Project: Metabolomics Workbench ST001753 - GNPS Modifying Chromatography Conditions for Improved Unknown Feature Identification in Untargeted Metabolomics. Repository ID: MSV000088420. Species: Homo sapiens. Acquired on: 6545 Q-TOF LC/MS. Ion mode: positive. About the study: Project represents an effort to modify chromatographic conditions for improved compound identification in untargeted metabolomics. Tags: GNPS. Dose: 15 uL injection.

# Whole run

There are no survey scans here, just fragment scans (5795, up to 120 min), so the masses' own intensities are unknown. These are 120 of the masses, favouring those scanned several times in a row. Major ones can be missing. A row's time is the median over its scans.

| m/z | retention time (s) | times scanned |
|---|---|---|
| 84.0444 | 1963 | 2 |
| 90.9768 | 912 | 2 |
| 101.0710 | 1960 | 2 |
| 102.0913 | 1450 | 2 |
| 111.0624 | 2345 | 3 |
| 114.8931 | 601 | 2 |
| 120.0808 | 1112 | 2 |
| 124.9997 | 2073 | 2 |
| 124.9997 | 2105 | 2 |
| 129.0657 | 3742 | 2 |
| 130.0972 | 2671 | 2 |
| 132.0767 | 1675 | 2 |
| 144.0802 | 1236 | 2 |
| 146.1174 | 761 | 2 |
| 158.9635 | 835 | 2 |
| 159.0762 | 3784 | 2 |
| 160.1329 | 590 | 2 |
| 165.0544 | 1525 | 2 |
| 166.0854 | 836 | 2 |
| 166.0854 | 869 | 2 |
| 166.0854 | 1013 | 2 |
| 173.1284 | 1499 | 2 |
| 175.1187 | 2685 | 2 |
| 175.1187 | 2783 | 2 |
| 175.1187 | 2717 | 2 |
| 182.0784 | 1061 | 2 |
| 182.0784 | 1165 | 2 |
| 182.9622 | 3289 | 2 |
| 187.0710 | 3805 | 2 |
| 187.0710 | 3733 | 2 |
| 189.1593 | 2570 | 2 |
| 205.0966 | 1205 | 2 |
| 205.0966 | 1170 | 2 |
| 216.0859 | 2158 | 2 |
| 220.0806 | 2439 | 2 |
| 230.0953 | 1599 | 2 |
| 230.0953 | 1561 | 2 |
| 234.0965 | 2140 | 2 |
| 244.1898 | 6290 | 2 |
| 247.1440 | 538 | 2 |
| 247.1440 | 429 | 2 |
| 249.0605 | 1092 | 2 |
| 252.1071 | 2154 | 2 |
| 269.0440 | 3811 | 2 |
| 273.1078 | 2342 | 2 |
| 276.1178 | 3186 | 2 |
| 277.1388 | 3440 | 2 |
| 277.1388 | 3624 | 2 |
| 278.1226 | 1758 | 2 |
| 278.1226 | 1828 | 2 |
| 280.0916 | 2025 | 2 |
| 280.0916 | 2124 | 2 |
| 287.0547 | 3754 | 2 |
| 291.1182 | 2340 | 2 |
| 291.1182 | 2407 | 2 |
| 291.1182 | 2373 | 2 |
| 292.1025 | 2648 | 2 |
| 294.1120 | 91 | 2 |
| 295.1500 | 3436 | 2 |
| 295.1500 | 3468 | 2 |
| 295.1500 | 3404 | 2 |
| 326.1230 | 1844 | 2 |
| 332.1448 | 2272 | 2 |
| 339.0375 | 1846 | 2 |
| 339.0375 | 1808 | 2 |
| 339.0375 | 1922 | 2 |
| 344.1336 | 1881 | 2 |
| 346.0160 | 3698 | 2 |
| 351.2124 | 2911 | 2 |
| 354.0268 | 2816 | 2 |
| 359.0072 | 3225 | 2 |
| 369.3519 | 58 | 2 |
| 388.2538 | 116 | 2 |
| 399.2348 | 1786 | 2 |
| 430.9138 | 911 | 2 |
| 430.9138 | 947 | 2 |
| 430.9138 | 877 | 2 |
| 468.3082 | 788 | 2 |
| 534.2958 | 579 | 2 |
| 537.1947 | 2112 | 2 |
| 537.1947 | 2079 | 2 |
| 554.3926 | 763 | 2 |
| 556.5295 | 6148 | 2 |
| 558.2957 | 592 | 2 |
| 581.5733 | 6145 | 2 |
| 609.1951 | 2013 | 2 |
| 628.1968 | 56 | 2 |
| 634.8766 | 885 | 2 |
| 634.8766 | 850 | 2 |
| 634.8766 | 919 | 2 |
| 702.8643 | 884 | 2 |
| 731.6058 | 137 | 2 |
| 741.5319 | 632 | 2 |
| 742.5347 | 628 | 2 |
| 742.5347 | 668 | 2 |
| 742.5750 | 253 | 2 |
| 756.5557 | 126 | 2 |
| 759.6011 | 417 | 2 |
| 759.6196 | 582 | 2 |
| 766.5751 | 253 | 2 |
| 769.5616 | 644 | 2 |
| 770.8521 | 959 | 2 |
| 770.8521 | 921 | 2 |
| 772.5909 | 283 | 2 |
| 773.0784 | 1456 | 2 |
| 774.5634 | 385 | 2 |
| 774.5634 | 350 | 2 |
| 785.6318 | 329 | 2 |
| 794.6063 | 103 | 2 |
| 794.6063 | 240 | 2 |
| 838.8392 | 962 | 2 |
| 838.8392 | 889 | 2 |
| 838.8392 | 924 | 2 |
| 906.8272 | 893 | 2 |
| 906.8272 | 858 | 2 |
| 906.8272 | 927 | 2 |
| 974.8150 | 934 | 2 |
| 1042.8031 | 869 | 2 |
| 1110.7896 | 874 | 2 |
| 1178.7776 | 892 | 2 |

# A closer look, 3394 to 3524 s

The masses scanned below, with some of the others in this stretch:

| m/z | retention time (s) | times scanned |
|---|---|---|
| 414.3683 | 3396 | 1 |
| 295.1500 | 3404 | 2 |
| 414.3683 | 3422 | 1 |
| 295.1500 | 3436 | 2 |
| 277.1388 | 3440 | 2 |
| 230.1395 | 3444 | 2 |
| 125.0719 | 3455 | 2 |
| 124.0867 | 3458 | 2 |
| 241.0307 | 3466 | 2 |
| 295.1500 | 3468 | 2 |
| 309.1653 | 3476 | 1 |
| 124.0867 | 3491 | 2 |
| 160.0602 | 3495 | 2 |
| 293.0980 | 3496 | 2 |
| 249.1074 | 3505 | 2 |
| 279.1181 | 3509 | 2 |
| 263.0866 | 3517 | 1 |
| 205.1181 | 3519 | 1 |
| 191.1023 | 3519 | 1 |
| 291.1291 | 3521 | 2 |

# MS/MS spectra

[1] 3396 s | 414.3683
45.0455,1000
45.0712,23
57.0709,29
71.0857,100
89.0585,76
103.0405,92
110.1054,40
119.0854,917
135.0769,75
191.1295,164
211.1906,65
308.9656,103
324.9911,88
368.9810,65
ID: Fragments with one fitting formula: 119.0854 C9H11+, 71.0857 C5H11+. Formula candidates: C23H48N3O3+, score 0.44. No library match.

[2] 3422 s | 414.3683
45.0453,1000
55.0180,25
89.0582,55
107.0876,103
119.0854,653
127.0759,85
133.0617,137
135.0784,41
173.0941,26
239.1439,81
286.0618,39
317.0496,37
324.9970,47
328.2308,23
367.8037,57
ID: Fragments with one fitting formula: 127.0759 C7H11O2+, 119.0854 C9H11+. Formula candidates: C23H48N3O3+, score 0.44. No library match.

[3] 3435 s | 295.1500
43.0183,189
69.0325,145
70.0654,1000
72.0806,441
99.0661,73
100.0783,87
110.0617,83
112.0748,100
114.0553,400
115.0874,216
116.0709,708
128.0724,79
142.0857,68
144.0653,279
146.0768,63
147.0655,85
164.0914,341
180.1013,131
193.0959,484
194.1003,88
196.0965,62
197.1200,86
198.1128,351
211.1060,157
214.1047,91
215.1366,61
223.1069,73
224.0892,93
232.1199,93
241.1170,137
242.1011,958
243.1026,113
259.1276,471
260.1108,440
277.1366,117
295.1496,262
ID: Best ion formula, uncertain: C11H23N2O7+. Another ion of the same compound would help confirm this. (p = 0.82).
Fragment ions: 43.0183 = C2H3O+ | 69.0325 = C4H5O+ | 70.0654 = C4H8N+ | 72.0806 = C4H10N+ | 112.0748 = C6H10NO+ loss of C5H13NO6 | 114.0553 = C5H8NO2+ loss of C6H15NO5 | 115.0874 = C5H11N2O+ loss of C6H12O6 | 116.0709 = C5H10NO2+ loss of C6H13NO5 | 142.0857 = C7H12NO2+ loss of C4H11NO5 | 144.0653 = C6H10NO3+ loss of C5H13NO4 | 147.0655 = C6H11O4+ loss of C5H12N2O3 | 164.0914 = C6H14NO4+ loss of C5H9NO3 | 180.1013 = C10H14NO2+ | 193.0959 = C10H13N2O2+ | 196.0965 = C10H14NO3+ | 198.1128 = C10H16NO3+ | 223.1069 = C11H15N2O3+ | 241.1170 = C11H17N2O4+ loss of 3 H2O | 242.1011 = C11H16NO5+ loss of 2 H2O + NH3 | 259.1276 = C11H19N2O5+ loss of 2 H2O | 295.1496 = C11H23N2O7+ (precursor)

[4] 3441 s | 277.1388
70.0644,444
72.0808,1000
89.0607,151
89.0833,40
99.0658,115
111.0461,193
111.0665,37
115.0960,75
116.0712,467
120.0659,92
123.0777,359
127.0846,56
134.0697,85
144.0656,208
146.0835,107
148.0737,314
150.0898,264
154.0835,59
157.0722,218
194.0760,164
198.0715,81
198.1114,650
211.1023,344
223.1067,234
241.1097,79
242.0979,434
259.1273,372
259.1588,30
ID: Best ion formula, uncertain: C11H21N2O6+. (p = 0.59).
Fragment ions: 70.0644 = C4H8N+ | 72.0808 = C4H10N+ | 89.0607 = C4H9O2+ loss of C7H12N2O4 | 116.0712 = C5H10NO2+ loss of C6H11NO4 | 120.0659 = C4H10NO3+ loss of C7H11NO3 | 144.0656 = C6H10NO3+ loss of C5H11NO3 | 146.0835 = C9H10N2+• | 198.1114 = C10H16NO3+ loss of CH5NO3 | 223.1067 = C11H15N2O3+ loss of 3 H2O | 259.1273 = C11H19N2O5+ loss of H2O

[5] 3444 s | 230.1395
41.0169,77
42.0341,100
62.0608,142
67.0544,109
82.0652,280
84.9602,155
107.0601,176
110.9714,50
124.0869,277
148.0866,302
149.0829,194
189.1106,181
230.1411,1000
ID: The ion is C12H16N5+. (p = 0.94). Likely class: Diazines.
Fragment ions: 42.0341 = C2H4N+ loss of C10H12N4 | 67.0544 = C5H7+ loss of C7H9N5 | 82.0652 = C5H8N+ loss of C7H8N4 | 107.0601 = C6H7N2+ loss of C6H9N3 | 124.0869 = C6H10N3+ loss of C6H6N2 | 148.0866 = C8H10N3+ loss of C4H6N2 | 149.0829 = C7H9N4+ loss of C5H7N | 230.1411 = C12H16N5+ (precursor)

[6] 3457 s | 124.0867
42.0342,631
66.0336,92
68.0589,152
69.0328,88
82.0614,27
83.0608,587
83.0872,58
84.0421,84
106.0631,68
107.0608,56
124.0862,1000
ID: The ion is C6H10N3+. (p = 0.98).
Fragment ions: 42.0342 = C2H4N+ loss of C4H6N2 | 66.0336 = C4H4N+ loss of C2H6N2 | 83.0608 = C4H7N2+ loss of C2H3N | 107.0608 = C6H7N2+ loss of NH3 | 124.0862 = C6H10N3+ (precursor)

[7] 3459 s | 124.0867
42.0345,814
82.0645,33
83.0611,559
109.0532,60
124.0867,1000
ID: The ion is C6H10N3+. (p = 0.98).
Fragment ions: 42.0345 = C2H4N+ loss of C4H6N2 | 82.0645 = C5H8N+ loss of CH2N2 | 83.0611 = C4H7N2+ loss of C2H3N | 124.0867 = C6H10N3+ (precursor)

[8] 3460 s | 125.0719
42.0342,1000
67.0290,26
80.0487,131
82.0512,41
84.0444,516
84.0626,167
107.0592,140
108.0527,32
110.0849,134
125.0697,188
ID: The ion is C6H9N2O+. (p = 0.91).
Fragment ions: 42.0342 = C2H4N+ loss of C4H5NO | 80.0487 = C5H6N+ loss of CH3NO | 84.0444 = C4H6NO+ loss of C2H3N | 107.0592 = C6H7N2+ loss of H2O | 125.0697 = C6H9N2O+ (precursor)

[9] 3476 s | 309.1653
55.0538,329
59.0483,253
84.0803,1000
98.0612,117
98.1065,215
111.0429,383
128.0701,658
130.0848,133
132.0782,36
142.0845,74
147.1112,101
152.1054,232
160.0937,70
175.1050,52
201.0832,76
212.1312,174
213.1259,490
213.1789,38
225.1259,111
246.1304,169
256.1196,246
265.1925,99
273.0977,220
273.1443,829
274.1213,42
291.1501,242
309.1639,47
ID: [M+H]+ of C12H24N2O7; best candidate, uncertain: fructosyl-lysine, NC(CCCCNCC(=O)C(O)C(O)C(O)CO)C(=O)O. (p = 0.58). Likely class: Carboxylic acids and derivatives.
Chance of each structure for C12H24N2O7 [M+H]+: 58% fructosyl-lysine, NC(CCCCNCC(=O)C(O)C(O)C(O)CO)C(=O)O | 5% NC(CCCCNCC1(O)OCC(O)C(O)C1O)C(=O)O | 4% NCCCCC(NCC1(O)OCC(O)C(O)C1O)C(=O)O | 33% not listed
Fragment ions: 55.0538 = C4H7+ | 59.0483 = C3H7O+ | 84.0803 = C5H10N+ | 111.0429 = C6H7O2+ | 128.0701 = C6H10NO2+ loss of C6H15NO5 | 273.1443 = C12H21N2O5+ loss of 2 H2O | 309.1639 = C12H25N2O7+ (precursor)

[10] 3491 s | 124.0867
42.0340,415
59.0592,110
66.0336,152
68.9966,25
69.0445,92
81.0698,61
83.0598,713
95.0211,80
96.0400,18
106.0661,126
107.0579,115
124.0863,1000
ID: The ion is C6H10N3+. (p = 1.00).
Fragment ions: 42.0340 = C2H4N+ loss of C4H6N2 | 66.0336 = C4H4N+ loss of C2H6N2 | 69.0445 = C3H5N2+ loss of C3H5N | 83.0598 = C4H7N2+ loss of C2H3N | 124.0863 = C6H10N3+ (precursor)

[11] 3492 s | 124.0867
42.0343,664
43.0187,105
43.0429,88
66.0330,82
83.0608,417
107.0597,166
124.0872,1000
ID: The ion is C6H10N3+. (p = 1.00).
Fragment ions: 42.0343 = C2H4N+ loss of C4H6N2 | 66.0330 = C4H4N+ loss of C2H6N2 | 83.0608 = C4H7N2+ loss of C2H3N | 107.0597 = C6H7N2+ loss of NH3 | 124.0872 = C6H10N3+ (precursor)

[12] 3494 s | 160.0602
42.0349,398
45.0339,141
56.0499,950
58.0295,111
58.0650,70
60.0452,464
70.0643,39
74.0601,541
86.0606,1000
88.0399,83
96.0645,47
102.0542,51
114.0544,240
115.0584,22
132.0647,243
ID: The ion is C6H10NO4+. (p = 0.99). Likely class: Carboxylic acids and derivatives.
Fragment ions: 45.0339 = C2H5O+ loss of C4H5NO3 | 56.0499 = C3H6N+ loss of C3H4O4 | 58.0295 = C2H4NO+ loss of C4H6O3 | 58.0650 = C3H8N+ loss of C3H2O4 | 60.0452 = C2H6NO+ loss of C4H4O3 | 74.0601 = C3H8NO+ loss of C3H2O3 | 86.0606 = C4H8NO+ loss of C2H2O3 | 88.0399 = C3H6NO2+ loss of C3H4O2 | 102.0542 = C4H8NO2+ loss of C2H2O2 | 114.0544 = C5H8NO2+ loss of CH2O2 | 132.0647 = C5H10NO3+ loss of CO

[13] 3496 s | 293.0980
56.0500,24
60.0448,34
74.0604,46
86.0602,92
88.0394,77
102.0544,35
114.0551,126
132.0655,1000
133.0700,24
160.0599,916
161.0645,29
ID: Putatively EDTA (C10H16N2O8, [M+H]+): O=C(O)CN(CCN(CC(=O)O)CC(=O)O)CC(=O)O. Compound class: Carboxylic acids and derivatives.
Fragment ions: 56.0500 = C3H6N+ | 60.0448 = C2H6NO+ | 74.0604 = C3H8NO+ | 86.0602 = C4H8NO+ | 88.0394 = C3H6NO2+ | 102.0544 = C4H8NO2+ loss of C6H9NO6 | 114.0551 = C5H8NO2+ loss of C5H9NO6 | 132.0655 = C5H10NO3+ loss of C5H7NO5 | 160.0599 = C6H10NO4+ (*CCN(CC(=O)O)CC(=O)O)

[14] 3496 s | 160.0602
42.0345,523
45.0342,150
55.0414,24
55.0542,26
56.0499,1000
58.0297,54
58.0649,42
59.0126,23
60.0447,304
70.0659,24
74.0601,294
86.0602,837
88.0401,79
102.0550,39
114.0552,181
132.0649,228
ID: The ion is C6H10NO4+. (p = 0.99). Likely class: Carboxylic acids and derivatives.
Fragment ions: 42.0345 = C2H4N+ loss of C4H6O4 | 45.0342 = C2H5O+ loss of C4H5NO3 | 56.0499 = C3H6N+ loss of C3H4O4 | 58.0297 = C2H4NO+ loss of C4H6O3 | 58.0649 = C3H8N+ loss of C3H2O4 | 60.0447 = C2H6NO+ loss of C4H4O3 | 74.0601 = C3H8NO+ loss of C3H2O3 | 86.0602 = C4H8NO+ loss of C2H2O3 | 88.0401 = C3H6NO2+ loss of C3H4O2 | 114.0552 = C5H8NO2+ loss of CH2O2 | 132.0649 = C5H10NO3+ loss of CO

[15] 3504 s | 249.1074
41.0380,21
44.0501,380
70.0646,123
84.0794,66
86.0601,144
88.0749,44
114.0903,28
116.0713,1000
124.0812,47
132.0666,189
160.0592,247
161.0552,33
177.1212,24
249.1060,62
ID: Likely formula C9H16N2O6 ([M+H]+, ion C9H17N2O6+). (p = 0.95). Likely class: Carboxylic acids and derivatives.
Chance of each structure for C9H16N2O6 [M+H]+: 38% 2-[2-[bis(carboxymethyl)amino]ethyl-methylamino]acetic acid, CN(CCN(CC(=O)O)CC(=O)O)CC(=O)O | 3% CC(NCCN(CC(=O)O)CC(=O)O)C(=O)O (in silico) | 59% not listed
Fragment ions: 44.0501 = C2H6N+ | 70.0646 = C4H8N+ loss of C5H9NO6 | 86.0601 = C4H8NO+ loss of C5H9NO5 | 88.0749 = C4H10NO+ loss of C5H7NO5 | 116.0713 = C5H10NO2+ loss of C4H7NO4 | 249.1060 = C9H17N2O6+ (precursor)

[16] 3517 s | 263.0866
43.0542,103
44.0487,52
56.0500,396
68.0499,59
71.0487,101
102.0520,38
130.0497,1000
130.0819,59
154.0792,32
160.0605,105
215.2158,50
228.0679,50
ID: Likely formula C9H14N2O7 ([M+H]+, ion C9H15N2O7+). (p = 0.97). Likely class: Carboxylic acids and derivatives.
Chance of each structure for C9H14N2O7 [M+H]+: 16% O=CN(CCN(CC(=O)O)CC(=O)O)CC(=O)O (in silico) | 84% not listed
Fragment ions: 43.0542 = C3H7+ | 44.0487 = C2H6N+ | 56.0500 = C3H6N+ | 68.0499 = C4H6N+ loss of C5H9NO7 | 71.0487 = C4H7O+ loss of C5H8N2O6 | 130.0497 = C5H8NO3+ loss of C4H7NO4 | 160.0605 = C6H10NO4+ loss of C3H5NO3

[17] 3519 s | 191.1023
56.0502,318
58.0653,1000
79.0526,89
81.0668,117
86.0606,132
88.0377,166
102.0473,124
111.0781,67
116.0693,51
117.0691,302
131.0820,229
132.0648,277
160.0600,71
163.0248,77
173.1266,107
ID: Likely formula C7H14N2O4 ([M+H]+, ion C7H15N2O4+). (p = 0.95). Likely class: Carboxylic acids and derivatives.
Fragment ions: 56.0502 = C3H6N+ loss of C4H9NO4 | 58.0653 = C3H8N+ loss of C4H7NO4 | 86.0606 = C4H8NO+ loss of C3H7NO3 | 131.0820 = C5H11N2O2+ loss of C2H4O2 | 132.0648 = C5H10NO3+ loss of C2H5NO | 160.0600 = C6H10NO4+ loss of CH5N

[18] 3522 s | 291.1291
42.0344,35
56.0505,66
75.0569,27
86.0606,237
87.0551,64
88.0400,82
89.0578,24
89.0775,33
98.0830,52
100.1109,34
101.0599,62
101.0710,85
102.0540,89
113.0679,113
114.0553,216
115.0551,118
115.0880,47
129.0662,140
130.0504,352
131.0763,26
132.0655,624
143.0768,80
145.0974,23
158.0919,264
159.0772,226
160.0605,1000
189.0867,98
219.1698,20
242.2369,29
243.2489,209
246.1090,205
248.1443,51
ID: Likely formula C10H18N4O6 ([M+H]+, ion C10H19N4O6+). (p = 0.98). Likely class: Carboxylic acids and derivatives.
Chance of each structure for C10H18N4O6 [M+H]+: 50% NC(=O)CN(CCN(CC(=O)O)CC(=O)O)CC(N)=O | 15% NC(=O)CN(CCN(CC(N)=O)CC(=O)O)CC(=O)O | 4% NC(=O)CN(CCN(CNC=O)CC(=O)O)COC=O | 31% not listed
Fragment ions: 56.0505 = C3H6N+ | 86.0606 = C4H8NO+ | 87.0551 = C3H7N2O+ | 88.0400 = C3H6NO2+ | 101.0599 = C5H9O2+ loss of C5H10N4O4 | 101.0710 = C4H9N2O+ loss of C6H10N2O5 | 102.0540 = C4H8NO2+ loss of C6H11N3O4 | 114.0553 = C5H8NO2+ loss of C5H11N3O4 | 129.0662 = C5H9N2O2+ loss of C5H10N2O4 | 130.0504 = C5H8NO3+ loss of C5H11N3O3 | 132.0655 = C5H10NO3+ loss of C5H9N3O3 | 158.0919 = C6H12N3O2+ loss of C4H7NO4 | 159.0772 = C6H11N2O3+ loss of C4H8N2O3 | 160.0605 = C6H10NO4+ loss of C4H9N3O2 | 189.0867 = C7H13N2O4+ loss of C3H6N2O2 | 246.1090 = C9H16N3O5+ loss of CH3NO

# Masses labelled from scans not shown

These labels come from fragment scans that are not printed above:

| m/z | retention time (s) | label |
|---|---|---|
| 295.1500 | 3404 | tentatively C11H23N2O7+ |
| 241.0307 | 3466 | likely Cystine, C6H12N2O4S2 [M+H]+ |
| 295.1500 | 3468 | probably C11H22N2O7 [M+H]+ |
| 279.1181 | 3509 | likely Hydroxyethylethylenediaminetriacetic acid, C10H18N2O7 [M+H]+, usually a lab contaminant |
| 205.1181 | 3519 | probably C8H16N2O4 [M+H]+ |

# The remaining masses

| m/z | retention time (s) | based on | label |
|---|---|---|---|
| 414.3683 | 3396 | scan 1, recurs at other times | unassigned (perhaps background, or a peak's tail) |
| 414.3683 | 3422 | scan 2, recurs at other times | unassigned (perhaps background, or a peak's tail) |
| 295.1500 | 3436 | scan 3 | tentatively C11H23N2O7+ |
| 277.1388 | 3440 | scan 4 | tentatively C11H21N2O6+ |
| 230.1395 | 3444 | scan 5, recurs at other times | C12H16N5+ (perhaps background, or a peak's tail) |
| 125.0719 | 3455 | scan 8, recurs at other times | C6H9N2O+ (perhaps background, or a peak's tail) |
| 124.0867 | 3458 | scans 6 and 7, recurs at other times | C6H10N3+ (perhaps background, or a peak's tail) |
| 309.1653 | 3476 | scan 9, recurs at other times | tentatively fructosyl-lysine, C12H24N2O7 [M+H]+ (perhaps background, or a peak's tail) |
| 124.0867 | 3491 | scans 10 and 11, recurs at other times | C6H10N3+ (perhaps background, or a peak's tail) |
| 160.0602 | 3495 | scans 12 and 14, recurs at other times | C6H10NO4+ (perhaps background, or a peak's tail) |
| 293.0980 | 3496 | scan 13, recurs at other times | putatively EDTA, C10H16N2O8 [M+H]+, usually a lab contaminant (perhaps background, or a peak's tail) |
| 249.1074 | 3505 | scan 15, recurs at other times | probably C9H16N2O6 [M+H]+ (perhaps background, or a peak's tail) |
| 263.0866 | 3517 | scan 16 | probably C9H14N2O7 [M+H]+ |
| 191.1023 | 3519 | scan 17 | probably C7H14N2O4 [M+H]+ |
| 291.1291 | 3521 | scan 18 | probably C10H18N4O6 [M+H]+ |